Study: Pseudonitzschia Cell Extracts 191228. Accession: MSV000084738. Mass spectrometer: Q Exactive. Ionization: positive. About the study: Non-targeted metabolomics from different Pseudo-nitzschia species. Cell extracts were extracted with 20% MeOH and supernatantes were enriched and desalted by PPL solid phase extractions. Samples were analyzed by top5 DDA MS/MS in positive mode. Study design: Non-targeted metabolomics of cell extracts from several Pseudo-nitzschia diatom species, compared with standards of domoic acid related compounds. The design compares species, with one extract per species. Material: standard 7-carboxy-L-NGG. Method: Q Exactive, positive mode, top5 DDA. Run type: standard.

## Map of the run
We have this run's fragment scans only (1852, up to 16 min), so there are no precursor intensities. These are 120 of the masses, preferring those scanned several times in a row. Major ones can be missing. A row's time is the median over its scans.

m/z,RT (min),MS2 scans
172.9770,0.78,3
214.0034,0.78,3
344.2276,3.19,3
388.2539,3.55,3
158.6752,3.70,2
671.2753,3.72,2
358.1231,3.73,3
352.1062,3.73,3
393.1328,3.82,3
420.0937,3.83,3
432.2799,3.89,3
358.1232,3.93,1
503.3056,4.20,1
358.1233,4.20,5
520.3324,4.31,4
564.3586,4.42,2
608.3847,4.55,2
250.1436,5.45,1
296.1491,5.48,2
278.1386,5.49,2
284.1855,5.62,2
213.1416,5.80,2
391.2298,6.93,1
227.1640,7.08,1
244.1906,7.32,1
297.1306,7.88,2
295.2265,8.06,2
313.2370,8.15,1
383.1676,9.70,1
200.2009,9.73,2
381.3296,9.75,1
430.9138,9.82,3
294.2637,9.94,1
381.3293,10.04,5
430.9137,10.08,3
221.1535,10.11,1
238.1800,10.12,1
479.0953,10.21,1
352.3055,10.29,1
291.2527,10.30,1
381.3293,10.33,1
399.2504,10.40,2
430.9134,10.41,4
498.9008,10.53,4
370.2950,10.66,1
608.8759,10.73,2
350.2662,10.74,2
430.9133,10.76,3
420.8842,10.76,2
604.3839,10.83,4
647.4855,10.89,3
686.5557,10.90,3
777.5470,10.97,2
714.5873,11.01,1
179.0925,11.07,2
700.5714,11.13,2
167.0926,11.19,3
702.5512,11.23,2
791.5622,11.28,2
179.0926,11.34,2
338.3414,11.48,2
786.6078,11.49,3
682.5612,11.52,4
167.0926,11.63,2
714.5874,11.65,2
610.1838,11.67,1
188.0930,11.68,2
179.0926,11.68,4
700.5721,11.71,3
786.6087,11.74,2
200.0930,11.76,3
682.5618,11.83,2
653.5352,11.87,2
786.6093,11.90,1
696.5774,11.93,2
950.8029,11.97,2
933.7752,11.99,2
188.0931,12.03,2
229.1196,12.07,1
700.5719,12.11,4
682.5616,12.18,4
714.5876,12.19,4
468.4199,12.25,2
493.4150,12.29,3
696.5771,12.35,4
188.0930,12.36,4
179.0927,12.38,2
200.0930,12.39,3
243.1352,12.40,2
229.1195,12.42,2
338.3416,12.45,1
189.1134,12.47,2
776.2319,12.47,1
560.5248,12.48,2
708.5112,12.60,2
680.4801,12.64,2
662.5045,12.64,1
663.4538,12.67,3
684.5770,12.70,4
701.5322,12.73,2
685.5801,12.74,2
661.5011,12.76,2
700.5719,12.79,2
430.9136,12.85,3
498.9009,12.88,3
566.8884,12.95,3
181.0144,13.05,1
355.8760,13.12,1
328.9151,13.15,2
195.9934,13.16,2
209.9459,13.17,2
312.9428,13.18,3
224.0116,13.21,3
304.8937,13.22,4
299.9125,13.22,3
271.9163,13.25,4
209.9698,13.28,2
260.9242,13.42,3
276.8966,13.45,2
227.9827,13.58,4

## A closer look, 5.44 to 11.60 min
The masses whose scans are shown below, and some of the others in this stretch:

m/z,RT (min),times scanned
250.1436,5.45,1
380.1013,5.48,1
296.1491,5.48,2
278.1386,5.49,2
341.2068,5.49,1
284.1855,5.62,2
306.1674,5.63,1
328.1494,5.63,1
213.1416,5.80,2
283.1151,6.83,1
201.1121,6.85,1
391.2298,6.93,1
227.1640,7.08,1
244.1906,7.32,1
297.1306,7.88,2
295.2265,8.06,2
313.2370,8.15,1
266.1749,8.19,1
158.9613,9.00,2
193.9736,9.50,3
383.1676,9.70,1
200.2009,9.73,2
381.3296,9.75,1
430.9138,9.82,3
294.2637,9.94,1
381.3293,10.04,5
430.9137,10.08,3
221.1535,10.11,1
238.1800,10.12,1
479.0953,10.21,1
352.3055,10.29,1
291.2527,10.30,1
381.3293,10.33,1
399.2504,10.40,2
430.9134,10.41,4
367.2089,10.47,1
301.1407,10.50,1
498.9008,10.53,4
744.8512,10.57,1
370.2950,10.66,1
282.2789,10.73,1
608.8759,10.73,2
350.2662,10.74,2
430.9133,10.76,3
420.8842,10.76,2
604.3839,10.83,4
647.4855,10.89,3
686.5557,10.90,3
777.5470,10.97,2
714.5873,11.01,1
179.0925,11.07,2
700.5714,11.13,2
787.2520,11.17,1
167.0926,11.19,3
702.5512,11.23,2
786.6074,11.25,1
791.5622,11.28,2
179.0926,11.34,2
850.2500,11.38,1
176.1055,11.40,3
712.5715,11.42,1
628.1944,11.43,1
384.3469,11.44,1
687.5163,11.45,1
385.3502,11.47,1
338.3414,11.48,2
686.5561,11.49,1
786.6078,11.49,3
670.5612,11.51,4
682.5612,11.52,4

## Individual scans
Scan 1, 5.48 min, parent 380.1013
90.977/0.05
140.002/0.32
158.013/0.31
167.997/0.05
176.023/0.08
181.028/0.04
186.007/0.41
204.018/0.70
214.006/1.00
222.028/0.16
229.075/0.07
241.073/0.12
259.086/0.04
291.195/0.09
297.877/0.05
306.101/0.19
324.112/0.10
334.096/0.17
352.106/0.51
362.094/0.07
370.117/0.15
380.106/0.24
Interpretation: Reads as metal adduct ion.

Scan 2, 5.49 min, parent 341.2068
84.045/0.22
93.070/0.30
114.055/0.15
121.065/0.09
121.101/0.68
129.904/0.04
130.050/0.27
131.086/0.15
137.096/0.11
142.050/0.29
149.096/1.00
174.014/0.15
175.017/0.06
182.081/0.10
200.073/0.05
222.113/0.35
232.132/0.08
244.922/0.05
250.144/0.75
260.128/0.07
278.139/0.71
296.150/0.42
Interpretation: Likely formula C17H25NO5 ([M+NH4]+, ion C17H29N2O5+). Likely class: Carboxylic acids and derivatives.
Fragment ions: 296.150 C15H22NO5+ (C2H7N lost); 278.139 C15H20NO4+; 250.144 C14H20NO3+ (C3H9NO2 lost); 222.113 C12H16NO3+; 182.081 C9H12NO3+; 149.096 C10H13O+; 142.050 C6H8NO3+; 137.096 C9H13O+; 131.086 C10H11+; 130.050 C5H8NO3+; 121.101 C9H13+; 121.065 C8H9O+; 114.055 C5H8NO2+; 93.070 C7H9+; 84.045 C4H6NO+

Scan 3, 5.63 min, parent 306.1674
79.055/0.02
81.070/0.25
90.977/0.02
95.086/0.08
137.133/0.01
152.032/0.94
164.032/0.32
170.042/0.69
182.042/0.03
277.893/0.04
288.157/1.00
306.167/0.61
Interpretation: Likely N-geranyl-L-glutamic acid, CC(C)=CCCC(C)=CCNC(CCC(=O)O)C(=O)O (C15H25NO4, [M+Na]+).
Fragment ions: 306.167 C15H25NNaO4+ precursor; 288.157 C15H23NNaO3+ (H2O lost); 170.042 C5H9NNaO4+; 164.032 C6H7NNaO3+; 152.032 C5H7NNaO3+; 95.086 C7H11+; 81.070 C6H9+
Chance of each structure for C15H25NO4 [M+Na]+: N-geranyl-L-glutamic acid, CC(C)=CCCC(C)=CCNC(CCC(=O)O)C(=O)O 78%; CCCCCC=CC=CCNC(CCC(=O)O)C(=O)O 16%; other 6%

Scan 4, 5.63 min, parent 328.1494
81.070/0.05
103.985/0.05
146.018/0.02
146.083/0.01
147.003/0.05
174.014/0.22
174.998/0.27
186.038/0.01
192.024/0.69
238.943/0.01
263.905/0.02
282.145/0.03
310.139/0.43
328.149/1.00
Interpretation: Appears at about the same time as scan 3, and together they fit one molecule, C15H25NO4, as [M+Na]+ there and [M+2Na-H]+ here. Without that clue: Neutral losses: H2O to 310.139.

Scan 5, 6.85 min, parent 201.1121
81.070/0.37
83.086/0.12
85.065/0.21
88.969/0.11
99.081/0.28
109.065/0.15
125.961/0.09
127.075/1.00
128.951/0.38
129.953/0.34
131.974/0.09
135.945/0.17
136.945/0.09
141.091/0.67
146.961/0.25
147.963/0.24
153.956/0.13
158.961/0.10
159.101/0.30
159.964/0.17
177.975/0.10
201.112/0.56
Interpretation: Ion formula probably C10H17O4+. Another ion of the same compound would help confirm this.
Fragment ions: 201.112 C10H17O4+ precursor; 159.101 C8H15O3+ (C2H2O lost); 141.091 C8H13O2+ (C2H4O2 lost); 127.075 C7H11O2+ (C3H6O2 lost); 109.065 C7H9O+ (C3H8O3 lost); 99.081 C6H11O+; 85.065 C5H9O+; 83.086 C6H11+; 81.070 C6H9+

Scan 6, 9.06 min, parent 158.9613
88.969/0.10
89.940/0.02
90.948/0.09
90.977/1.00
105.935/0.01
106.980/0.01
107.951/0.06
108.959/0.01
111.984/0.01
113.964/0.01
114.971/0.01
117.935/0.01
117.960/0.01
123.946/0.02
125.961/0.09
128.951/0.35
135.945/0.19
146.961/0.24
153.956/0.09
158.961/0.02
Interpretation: Reads as salt cluster ion.

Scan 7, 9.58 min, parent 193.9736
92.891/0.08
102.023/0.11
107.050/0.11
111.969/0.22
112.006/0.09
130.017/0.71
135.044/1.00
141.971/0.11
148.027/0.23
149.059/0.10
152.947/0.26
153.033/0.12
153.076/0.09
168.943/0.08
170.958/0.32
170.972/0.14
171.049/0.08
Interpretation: No confident match or formula.

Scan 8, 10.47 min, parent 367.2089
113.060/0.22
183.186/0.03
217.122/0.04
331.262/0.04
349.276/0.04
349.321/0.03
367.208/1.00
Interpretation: No annotation.

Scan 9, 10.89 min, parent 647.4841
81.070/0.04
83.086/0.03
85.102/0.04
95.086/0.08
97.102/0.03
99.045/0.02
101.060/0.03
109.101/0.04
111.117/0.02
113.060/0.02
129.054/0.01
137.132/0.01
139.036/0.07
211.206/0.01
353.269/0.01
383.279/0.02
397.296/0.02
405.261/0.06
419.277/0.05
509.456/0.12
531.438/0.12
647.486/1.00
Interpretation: Ion formula probably C37H68NaO7+.
Fragment ions: 647.486 C37H68NaO7+ precursor; 419.277 C23H40NaO5+; 405.261 C22H38NaO5+; 397.296 C23H41O5+; 383.279 C22H39O5+; 353.269 C21H37O4+; 211.206 C14H27O+; 139.036 C5H8NaO3+; 137.132 C10H17+; 129.054 C6H9O3+; 113.060 C6H9O2+; 111.117 C8H15+; 109.101 C8H13+; 101.060 C5H9O2+; 99.045 C5H7O2+; 97.102 C7H13+; 95.086 C7H11+; 85.102 C6H13+; 83.086 C6H11+; 81.070 C6H9+

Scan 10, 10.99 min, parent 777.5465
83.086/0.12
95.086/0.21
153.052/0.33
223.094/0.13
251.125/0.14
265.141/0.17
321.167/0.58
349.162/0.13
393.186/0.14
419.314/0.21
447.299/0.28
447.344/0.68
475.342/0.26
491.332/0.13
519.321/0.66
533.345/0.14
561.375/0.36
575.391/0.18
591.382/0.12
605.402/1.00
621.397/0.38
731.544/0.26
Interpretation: Ion formula probably C43H78NaO10+.

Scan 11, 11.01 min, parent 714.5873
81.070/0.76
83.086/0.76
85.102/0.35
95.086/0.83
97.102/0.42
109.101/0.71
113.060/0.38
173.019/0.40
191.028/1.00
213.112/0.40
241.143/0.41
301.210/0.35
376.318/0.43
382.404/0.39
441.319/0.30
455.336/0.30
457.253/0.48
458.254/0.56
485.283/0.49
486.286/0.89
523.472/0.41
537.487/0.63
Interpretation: Ion formula probably C41H80NO8+.

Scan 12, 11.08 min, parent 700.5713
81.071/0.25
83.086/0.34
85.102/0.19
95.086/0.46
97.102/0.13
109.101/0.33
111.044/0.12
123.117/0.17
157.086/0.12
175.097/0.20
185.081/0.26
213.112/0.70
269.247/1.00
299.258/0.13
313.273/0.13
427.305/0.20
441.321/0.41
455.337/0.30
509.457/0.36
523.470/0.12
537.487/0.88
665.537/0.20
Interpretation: Ion formula probably C40H78NO8+.
Fragment ions: 665.537 C40H73O7+ (H2O + NH3 lost); 537.487 C34H65O4+; 509.457 C32H61O4+; 455.337 C26H47O6+; 441.321 C25H45O6+; 299.258 C18H35O3+; 269.247 C17H33O2+; 213.112 C11H17O4+; 185.081 C9H13O4+; 175.097 C8H15O4+; 157.086 C8H13O3+; 123.117 C9H15+; 111.044 C6H7O2+; 109.101 C8H13+; 97.102 C7H13+; 95.086 C7H11+; 85.102 C6H13+; 83.086 C6H11+; 81.071 C6H9+

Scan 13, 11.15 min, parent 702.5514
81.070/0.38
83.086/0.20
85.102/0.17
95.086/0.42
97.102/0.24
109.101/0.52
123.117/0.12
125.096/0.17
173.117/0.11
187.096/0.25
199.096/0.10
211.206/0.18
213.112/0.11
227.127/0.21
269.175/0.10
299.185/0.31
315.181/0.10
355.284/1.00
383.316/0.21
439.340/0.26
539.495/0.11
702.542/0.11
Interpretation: Likely formula C39H72O9 ([M+NH4]+, ion C39H76NO9+).
Fragment ions: 383.316 C23H43O4+; 315.181 C16H27O6+; 269.175 C15H25O4+; 227.127 C12H19O4+; 213.112 C11H17O4+; 211.206 C14H27O+; 199.096 C10H15O4+; 187.096 C9H15O4+; 173.117 C9H17O3+; 125.096 C8H13O+; 123.117 C9H15+; 109.101 C8H13+; 97.102 C7H13+; 95.086 C7H11+; 85.102 C6H13+; 83.086 C6H11+; 81.070 C6H9+

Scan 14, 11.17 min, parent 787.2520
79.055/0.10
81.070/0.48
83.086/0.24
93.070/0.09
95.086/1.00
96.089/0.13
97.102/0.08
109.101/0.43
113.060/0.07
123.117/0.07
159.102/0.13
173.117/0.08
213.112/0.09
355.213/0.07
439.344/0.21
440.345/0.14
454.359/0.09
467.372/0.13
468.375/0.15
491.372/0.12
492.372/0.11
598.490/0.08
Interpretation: Not annotated.

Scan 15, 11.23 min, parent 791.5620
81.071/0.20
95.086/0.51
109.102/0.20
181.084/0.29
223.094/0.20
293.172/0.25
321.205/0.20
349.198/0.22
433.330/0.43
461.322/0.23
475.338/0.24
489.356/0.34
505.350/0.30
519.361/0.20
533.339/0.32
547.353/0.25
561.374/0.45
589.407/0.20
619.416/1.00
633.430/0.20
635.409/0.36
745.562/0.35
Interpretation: No confident match or formula.

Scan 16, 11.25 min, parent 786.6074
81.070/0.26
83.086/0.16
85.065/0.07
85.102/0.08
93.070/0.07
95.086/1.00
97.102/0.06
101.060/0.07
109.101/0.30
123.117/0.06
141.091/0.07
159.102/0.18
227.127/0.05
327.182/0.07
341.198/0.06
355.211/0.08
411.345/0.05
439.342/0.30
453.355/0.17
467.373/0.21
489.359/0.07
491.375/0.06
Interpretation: Not annotated.

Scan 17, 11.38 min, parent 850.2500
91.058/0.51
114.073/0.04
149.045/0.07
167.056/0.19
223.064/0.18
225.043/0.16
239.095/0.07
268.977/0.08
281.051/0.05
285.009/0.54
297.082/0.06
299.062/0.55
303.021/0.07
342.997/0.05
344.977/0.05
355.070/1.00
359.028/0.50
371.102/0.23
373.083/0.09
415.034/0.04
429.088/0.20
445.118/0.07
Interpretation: Reads as siloxane background ion.

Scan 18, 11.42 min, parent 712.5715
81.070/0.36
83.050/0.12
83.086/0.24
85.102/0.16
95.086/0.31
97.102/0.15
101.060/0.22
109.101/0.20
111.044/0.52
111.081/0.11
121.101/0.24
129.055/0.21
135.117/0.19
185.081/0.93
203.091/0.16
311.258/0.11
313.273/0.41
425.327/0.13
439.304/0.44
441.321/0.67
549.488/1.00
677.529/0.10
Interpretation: Ion formula probably C41H78NO8+.
Fragment ions: 549.488 C35H65O4+; 441.321 C25H45O6+; 425.327 C25H45O5+; 311.258 C19H35O3+; 185.081 C9H13O4+; 135.117 C10H15+; 129.055 C6H9O3+; 121.101 C9H13+; 111.081 C7H11O+; 111.044 C6H7O2+; 109.101 C8H13+; 101.060 C5H9O2+; 97.102 C7H13+; 95.086 C7H11+; 85.102 C6H13+; 83.086 C6H11+; 83.050 C5H7O+; 81.070 C6H9+

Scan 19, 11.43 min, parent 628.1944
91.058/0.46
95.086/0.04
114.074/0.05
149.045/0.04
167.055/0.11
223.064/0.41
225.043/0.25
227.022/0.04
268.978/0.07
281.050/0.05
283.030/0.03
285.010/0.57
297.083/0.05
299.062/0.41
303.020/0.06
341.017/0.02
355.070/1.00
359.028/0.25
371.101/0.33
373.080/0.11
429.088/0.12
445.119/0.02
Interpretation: Reads as siloxane background ion.

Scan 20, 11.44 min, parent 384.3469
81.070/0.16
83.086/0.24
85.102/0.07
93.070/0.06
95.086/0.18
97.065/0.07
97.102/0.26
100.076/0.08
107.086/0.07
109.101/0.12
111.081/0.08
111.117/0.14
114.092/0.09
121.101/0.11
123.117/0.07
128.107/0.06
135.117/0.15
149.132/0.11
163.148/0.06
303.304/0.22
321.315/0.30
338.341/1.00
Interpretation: Composition C23H46NO3+; not identified further.

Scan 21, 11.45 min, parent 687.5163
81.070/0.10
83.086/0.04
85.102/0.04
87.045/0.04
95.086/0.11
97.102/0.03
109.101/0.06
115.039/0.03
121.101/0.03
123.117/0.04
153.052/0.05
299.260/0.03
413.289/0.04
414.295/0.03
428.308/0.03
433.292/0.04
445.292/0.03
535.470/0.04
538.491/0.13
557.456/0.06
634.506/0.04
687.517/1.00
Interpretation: Likely formula C40H72O7 ([M+Na]+, ion C40H72NaO7+). Another ion of the same compound would help confirm this.
Fragment ions: 687.517 C40H72NaO7+ precursor; 557.456 C34H62NaO4+; 535.470 C32H64NaO4+; 445.292 C25H42NaO5+; 413.289 C21H42NaO6+; 153.052 C6H10NaO3+; 123.117 C9H15+; 121.101 C9H13+; 115.039 C5H7O3+; 109.101 C8H13+; 97.102 C7H13+; 95.086 C7H11+; 87.045 C4H7O2+; 85.102 C6H13+; 83.086 C6H11+; 81.070 C6H9+

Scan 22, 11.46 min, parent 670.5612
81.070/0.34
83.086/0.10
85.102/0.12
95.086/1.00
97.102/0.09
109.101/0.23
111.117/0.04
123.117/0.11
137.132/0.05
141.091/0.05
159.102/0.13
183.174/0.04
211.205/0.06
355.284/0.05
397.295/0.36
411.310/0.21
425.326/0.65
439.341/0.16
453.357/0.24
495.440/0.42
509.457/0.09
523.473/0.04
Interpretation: Ion formula probably C39H76NO7+.
Fragment ions: 509.457 C32H61O4+; 397.295 C23H41O5+; 355.284 C21H39O4+; 211.205 C14H27O+; 159.102 C8H15O3+; 141.091 C8H13O2+; 137.132 C10H17+; 123.117 C9H15+; 111.117 C8H15+; 109.101 C8H13+; 97.102 C7H13+; 95.086 C7H11+; 85.102 C6H13+; 83.086 C6H11+; 81.070 C6H9+

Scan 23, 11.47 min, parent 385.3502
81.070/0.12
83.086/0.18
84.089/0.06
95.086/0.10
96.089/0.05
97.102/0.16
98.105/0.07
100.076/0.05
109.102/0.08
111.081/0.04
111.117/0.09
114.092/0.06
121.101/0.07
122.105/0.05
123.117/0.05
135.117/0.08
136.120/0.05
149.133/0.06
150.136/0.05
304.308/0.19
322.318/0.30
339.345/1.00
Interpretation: Composition C23H46NO3+; not identified further. What was isolated is the M+1 isotope of that ion.

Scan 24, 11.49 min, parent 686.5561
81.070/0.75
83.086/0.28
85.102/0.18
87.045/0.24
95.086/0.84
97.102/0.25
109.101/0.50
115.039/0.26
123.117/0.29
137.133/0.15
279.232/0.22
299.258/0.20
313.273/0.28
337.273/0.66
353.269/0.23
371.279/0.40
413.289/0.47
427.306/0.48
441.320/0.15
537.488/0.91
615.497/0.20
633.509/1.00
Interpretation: Ion formula probably C39H76NO8+.
Fragment ions: 633.509 C39H69O6+ (2 H2O + NH3 lost); 537.488 C34H65O4+; 427.306 C24H43O6+; 353.269 C21H37O4+; 299.258 C18H35O3+; 279.232 C18H31O2+; 137.133 C10H17+; 123.117 C9H15+; 115.039 C5H7O3+; 109.101 C8H13+; 97.102 C7H13+; 95.086 C7H11+; 87.045 C4H7O2+; 85.102 C6H13+; 83.086 C6H11+; 81.070 C6H9+

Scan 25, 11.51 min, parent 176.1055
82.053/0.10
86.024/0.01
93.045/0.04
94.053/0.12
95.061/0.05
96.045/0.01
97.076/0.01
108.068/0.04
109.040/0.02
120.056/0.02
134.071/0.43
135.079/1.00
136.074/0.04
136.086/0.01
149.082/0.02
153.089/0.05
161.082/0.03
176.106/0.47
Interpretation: Unassigned.

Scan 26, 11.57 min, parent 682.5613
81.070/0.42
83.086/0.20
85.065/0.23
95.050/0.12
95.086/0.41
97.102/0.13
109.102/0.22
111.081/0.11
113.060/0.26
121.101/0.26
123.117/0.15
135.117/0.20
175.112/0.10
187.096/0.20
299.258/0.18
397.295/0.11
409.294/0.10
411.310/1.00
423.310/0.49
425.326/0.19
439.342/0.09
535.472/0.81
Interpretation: Appears at about the same time as scan 21, and together they fit one molecule, C40H72O7, as [M+Na]+ there and [M+NH4]+ here. The ion is then C40H76NO7+.
Fragment ions: 439.342 C26H47O5+; 397.295 C23H41O5+; 187.096 C9H15O4+; 175.112 C12H15O+; 135.117 C10H15+; 123.117 C9H15+; 121.101 C9H13+; 113.060 C6H9O2+; 111.081 C7H11O+; 109.102 C8H13+; 97.102 C7H13+; 95.086 C7H11+; 95.050 C6H7O+; 85.065 C5H9O+; 83.086 C6H11+; 81.070 C6H9+

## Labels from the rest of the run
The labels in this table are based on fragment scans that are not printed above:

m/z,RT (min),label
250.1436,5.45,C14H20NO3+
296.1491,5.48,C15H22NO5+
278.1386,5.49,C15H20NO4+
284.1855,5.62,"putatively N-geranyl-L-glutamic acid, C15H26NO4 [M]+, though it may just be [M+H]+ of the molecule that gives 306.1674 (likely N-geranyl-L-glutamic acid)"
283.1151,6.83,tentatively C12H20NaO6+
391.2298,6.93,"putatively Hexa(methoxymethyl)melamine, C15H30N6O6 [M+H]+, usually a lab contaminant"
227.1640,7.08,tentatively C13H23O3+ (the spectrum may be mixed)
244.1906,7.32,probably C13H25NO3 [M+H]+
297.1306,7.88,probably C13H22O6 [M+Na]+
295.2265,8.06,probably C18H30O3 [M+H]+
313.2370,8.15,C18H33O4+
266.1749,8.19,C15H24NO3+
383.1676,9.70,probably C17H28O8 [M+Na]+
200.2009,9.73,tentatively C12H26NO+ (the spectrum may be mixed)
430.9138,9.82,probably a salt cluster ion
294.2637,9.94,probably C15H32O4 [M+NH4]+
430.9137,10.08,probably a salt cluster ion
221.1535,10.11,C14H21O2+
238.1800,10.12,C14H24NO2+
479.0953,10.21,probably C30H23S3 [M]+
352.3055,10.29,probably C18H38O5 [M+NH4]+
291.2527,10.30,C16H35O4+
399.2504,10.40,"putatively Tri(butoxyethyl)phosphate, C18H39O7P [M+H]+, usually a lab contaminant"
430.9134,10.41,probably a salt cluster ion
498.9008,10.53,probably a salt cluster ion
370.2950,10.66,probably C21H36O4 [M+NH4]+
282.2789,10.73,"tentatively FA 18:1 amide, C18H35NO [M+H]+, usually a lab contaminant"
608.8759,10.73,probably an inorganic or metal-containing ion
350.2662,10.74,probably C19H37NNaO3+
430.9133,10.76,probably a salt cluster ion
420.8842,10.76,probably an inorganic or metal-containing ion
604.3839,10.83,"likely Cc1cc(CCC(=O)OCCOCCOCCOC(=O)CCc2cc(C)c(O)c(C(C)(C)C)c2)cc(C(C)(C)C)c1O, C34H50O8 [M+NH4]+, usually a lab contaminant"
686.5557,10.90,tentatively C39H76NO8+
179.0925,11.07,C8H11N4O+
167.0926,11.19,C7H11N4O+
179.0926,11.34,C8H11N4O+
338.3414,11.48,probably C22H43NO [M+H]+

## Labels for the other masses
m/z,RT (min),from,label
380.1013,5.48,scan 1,probably a metal adduct ion
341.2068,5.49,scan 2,probably C17H25NO5 [M+NH4]+
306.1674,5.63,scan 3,"likely N-geranyl-L-glutamic acid, C15H25NO4 [M+Na]+"
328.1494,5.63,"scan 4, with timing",probably [M+2Na-H]+ of the molecule that gives 306.1674 (likely N-geranyl-L-glutamic acid)
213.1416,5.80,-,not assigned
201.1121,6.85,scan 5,tentatively C10H17O4+
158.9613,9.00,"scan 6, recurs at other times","probably a salt cluster ion (perhaps background, or a peak's tail)"
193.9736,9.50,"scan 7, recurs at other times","not assigned (perhaps background, or a peak's tail)"
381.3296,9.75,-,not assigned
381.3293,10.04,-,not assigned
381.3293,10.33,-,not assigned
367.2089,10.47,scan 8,not assigned
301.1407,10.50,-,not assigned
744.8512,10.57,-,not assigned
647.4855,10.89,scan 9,tentatively C37H68NaO7+
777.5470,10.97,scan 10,tentatively C43H78NaO10+
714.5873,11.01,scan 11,tentatively C41H80NO8+
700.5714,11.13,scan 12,tentatively C40H78NO8+
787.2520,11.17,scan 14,not assigned
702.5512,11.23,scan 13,probably C39H72O9 [M+NH4]+
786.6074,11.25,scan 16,not assigned
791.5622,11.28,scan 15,not assigned
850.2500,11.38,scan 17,probably a siloxane background ion
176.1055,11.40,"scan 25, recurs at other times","not assigned (perhaps background, or a peak's tail)"
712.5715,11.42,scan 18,tentatively C41H78NO8+
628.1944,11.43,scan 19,probably a siloxane background ion
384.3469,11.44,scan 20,probably C23H46NO3+
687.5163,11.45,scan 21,probably C40H72O7 [M+Na]+
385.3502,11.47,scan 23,perhaps an isotope peak of C23H46NO3+
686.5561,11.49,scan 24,tentatively C39H76NO8+
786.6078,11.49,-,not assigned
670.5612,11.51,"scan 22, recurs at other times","tentatively C39H76NO7+ (perhaps background, or a peak's tail)"
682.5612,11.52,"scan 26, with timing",probably [M+NH4]+ of the molecule that gives 687.5163 (C40H72O7)

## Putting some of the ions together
- At 5.63 min, 2 masses probably come from one molecule, likely N-geranyl-L-glutamic acid (C15H25NO4): 306.1674 [M+Na]+ and 328.1494 [M+2Na-H]+.
- At 11.45 min, 2 masses probably come from one molecule, C40H72O7: 687.5163 [M+Na]+ and 682.5612 [M+NH4]+.